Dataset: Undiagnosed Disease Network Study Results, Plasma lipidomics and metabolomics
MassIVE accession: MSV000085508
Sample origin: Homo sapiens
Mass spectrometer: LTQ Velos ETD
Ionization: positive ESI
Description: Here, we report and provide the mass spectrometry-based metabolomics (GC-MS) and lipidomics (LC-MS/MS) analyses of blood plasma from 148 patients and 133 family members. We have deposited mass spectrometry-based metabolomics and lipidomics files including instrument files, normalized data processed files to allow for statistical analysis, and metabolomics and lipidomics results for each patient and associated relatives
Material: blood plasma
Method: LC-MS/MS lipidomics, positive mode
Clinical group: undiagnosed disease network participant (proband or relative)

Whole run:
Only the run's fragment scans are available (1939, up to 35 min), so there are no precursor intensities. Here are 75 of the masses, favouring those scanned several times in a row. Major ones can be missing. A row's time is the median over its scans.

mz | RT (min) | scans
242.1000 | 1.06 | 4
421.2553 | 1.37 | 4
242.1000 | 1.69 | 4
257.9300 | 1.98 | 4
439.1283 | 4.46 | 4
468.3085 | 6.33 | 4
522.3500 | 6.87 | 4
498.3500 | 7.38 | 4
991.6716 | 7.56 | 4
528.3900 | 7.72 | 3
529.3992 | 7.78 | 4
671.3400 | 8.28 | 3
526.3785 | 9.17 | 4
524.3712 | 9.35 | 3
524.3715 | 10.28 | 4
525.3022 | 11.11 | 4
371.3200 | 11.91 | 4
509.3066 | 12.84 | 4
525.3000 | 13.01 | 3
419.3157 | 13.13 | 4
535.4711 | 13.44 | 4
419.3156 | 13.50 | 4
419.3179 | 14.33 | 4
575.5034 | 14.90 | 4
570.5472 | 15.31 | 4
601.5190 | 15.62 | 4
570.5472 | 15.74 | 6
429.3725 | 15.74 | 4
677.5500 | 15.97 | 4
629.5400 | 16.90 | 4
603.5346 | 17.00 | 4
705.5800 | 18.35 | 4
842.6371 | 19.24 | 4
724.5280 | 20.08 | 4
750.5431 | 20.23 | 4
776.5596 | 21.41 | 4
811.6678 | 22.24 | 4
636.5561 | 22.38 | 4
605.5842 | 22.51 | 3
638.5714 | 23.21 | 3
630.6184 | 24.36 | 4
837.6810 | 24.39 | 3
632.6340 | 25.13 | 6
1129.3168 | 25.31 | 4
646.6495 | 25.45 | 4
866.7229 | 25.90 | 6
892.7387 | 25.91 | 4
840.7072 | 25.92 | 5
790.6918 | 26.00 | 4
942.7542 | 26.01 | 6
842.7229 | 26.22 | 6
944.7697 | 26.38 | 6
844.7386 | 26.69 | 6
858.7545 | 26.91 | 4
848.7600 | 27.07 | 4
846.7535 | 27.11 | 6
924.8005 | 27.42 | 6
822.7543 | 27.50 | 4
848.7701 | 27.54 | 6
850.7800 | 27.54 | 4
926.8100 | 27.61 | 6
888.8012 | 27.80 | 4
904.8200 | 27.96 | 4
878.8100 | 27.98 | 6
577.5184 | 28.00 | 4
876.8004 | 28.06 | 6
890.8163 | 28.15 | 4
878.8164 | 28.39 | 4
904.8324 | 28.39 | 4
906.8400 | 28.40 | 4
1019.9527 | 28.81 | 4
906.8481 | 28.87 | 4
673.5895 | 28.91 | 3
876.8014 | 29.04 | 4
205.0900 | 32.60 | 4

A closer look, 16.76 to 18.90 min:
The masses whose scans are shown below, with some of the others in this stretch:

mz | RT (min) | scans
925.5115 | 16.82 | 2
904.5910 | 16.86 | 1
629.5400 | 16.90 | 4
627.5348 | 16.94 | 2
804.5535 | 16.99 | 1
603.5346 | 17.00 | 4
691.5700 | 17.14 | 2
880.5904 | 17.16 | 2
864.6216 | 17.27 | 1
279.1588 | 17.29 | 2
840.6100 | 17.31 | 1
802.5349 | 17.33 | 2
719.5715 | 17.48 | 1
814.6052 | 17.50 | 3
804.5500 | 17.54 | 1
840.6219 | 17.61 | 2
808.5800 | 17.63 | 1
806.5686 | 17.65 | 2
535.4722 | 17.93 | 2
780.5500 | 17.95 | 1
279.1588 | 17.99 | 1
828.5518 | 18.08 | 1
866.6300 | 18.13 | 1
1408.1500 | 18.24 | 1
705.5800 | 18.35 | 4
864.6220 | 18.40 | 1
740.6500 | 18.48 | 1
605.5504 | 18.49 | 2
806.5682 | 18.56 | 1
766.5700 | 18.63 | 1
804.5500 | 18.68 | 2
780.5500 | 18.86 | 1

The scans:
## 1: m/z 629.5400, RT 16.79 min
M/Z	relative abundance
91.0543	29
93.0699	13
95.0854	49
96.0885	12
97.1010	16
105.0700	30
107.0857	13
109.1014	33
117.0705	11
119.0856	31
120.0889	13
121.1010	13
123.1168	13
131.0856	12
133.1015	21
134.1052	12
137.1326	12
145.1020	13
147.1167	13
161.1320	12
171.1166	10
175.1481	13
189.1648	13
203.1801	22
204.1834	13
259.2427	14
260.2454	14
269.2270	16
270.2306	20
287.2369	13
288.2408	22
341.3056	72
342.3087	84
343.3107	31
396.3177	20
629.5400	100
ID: Small ions: 171.1166 C13H15+, 161.1320 C12H17+, 147.1167 C11H15+, 137.1326 C10H17+, 133.1015 C10H13+, 131.0856 C10H11+, 123.1168 C9H15+, 121.1010 C9H13+, 119.0856 C9H11+, 117.0705 C9H9+, 109.1014 C8H13+, 107.0857 C8H11+, 105.0700 C8H9+, 97.1010 C7H13+, 95.0854 C7H11+, 93.0699 C7H9+, 91.0543 C7H7+. Often a marker: 91.0543 (benzyl or tropylium); isomers are possible.

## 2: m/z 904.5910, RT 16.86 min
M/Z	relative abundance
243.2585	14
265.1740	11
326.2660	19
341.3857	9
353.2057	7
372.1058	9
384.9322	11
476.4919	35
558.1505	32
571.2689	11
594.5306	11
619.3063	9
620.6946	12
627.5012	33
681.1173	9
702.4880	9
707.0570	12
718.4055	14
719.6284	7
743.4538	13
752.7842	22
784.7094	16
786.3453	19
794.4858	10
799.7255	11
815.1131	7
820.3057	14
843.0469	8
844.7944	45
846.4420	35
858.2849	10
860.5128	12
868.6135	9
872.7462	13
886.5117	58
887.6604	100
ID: Best ion formula, uncertain: C47H87NO13P+. A better scan would help confirm this. Some main peaks are unassigned, so the spectrum may be mixed.

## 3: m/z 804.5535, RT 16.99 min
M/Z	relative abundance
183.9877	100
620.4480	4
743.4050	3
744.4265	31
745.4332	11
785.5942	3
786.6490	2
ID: Best ion formula, uncertain: C46H79NO8P+. A better scan would help confirm this.

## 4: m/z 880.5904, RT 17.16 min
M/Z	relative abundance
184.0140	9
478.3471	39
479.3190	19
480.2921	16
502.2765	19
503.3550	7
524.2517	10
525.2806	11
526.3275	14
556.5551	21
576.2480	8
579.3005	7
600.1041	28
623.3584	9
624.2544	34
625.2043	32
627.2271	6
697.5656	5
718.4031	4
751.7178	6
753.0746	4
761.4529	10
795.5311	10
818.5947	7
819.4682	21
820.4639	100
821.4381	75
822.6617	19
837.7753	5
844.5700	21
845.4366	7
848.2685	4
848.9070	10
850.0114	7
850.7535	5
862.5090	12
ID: Best ion formula, uncertain: C45H87NO13P+. Some main peaks are unassigned, so the spectrum may be mixed.

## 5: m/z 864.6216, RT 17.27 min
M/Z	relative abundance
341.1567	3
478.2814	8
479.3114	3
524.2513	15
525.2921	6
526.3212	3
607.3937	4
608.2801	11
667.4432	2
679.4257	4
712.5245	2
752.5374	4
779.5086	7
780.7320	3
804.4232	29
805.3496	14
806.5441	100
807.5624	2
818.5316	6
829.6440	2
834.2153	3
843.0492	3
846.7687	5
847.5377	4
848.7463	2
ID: Best ion formula, uncertain: C46H90NO11S+. A better scan would help confirm this. (p = 0.70).
Peak formulas, by exact mass: 806.5441: C42H80NO11S+; 524.2513: C23H42NO10S+

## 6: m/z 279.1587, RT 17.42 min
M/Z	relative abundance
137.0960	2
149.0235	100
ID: Tentatively Dibutyl phthalate, CCCCOC(=O)c1ccccc1C(=O)OCCCC or a related isomer (C16H22O4, [M+H]+). (p = 0.52).
Peak formulas, by exact mass: 149.0235: C8H5O3+

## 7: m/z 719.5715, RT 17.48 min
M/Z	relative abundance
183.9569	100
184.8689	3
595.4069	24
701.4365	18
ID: Best ion formula, uncertain: C39H80N2O7P+. A better scan would help confirm this.

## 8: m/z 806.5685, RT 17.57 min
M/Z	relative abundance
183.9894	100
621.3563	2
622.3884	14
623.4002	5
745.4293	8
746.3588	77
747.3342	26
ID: Best ion formula, uncertain: C46H81NO8P+.

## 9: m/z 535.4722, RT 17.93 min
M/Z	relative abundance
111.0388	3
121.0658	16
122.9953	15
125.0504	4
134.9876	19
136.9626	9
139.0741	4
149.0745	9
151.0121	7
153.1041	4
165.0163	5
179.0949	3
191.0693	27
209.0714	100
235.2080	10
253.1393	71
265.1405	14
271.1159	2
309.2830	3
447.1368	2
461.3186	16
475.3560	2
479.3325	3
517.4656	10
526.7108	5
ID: Ion formula C34H63O4+; adduct and structure open. A better scan would help confirm this. Some main peaks are unassigned, so the spectrum may be mixed.

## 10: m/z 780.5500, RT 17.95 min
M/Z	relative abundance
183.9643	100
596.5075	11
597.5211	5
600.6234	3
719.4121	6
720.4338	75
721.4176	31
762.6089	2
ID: Best ion formula, uncertain: C42H80NNaO8P+. (p = 0.56).
Peak formulas, by exact mass: 597.5211: C38H70NaO3+; 183.9643: C2H3NO7P+

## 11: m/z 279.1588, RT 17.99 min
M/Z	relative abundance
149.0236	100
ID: Tentatively Dibutyl phthalate, CCCCOC(=O)c1ccccc1C(=O)OCCCC or a related isomer (C16H22O4, [M+H]+). (p = 0.52).
Peak formulas, by exact mass: 149.0236: C8H5O3+

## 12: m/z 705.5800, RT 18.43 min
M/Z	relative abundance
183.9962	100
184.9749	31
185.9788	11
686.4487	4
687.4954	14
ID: Best ion formula, uncertain: C40H82O7P+. A better scan would help confirm this. Some main peaks are unassigned, so the spectrum may be mixed.

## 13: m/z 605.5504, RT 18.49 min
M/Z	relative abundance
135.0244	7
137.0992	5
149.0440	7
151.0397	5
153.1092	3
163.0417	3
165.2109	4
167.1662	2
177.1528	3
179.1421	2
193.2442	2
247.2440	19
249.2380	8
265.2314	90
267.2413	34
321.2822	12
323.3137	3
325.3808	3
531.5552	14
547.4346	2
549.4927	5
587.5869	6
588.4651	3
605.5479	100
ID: Ion formula C39H73O4+; adduct and structure open. A better scan would help confirm this. Some main peaks are unassigned, so the spectrum may be mixed.

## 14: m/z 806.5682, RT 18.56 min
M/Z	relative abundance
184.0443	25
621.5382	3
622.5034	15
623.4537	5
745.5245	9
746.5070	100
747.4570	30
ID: Best ion formula, uncertain: C46H81NO8P+. A better scan would help confirm this.

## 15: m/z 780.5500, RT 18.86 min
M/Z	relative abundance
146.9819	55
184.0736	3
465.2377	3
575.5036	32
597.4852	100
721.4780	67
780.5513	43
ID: Likely formula C42H80NO8P ([M+Na]+, ion C42H80NNaO8P+). (p = 0.83).
Peak formulas, by exact mass: 780.5513: C42H80NNaO8P+ precursor; 721.4780: C39H71NaO8P+; 575.5036: C37H67O4+; 146.9819: C2H5NaO4P+

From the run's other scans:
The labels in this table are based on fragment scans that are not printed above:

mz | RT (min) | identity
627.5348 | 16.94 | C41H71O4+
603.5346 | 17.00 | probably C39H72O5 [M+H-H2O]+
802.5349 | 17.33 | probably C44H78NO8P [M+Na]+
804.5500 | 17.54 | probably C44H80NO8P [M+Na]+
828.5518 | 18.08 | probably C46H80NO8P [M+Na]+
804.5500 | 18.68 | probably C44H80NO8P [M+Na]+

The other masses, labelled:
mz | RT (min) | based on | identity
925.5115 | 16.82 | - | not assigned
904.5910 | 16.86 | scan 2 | tentatively C47H87NO13P+ (the spectrum may be mixed)
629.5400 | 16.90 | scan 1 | not assigned
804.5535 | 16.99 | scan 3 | tentatively C46H79NO8P+
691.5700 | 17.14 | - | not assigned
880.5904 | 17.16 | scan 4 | tentatively C45H87NO13P+ (the spectrum may be mixed)
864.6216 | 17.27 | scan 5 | tentatively C46H90NO11S+
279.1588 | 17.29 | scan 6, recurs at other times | tentatively Dibutyl phthalate or an isomer, C16H22O4 [M+H]+, usually a lab contaminant (perhaps background, or a peak's tail)
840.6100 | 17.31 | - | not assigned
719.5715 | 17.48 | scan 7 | tentatively C39H80N2O7P+
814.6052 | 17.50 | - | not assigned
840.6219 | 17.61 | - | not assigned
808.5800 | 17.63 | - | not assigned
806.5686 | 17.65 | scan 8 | tentatively C46H81NO8P+
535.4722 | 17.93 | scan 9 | probably C34H63O4+ (the spectrum may be mixed)
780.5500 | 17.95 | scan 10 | tentatively C42H80NNaO8P+
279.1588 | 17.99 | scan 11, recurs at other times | tentatively Dibutyl phthalate or an isomer, C16H22O4 [M+H]+, usually a lab contaminant (perhaps background, or a peak's tail)
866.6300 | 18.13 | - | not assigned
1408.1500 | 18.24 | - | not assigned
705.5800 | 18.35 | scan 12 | tentatively C40H82O7P+ (the spectrum may be mixed)
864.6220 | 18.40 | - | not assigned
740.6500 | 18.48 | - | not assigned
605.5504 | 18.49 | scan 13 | probably C39H73O4+ (the spectrum may be mixed)
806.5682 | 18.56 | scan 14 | tentatively C46H81NO8P+
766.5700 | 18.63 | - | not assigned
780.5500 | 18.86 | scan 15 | probably C42H80NO8P [M+Na]+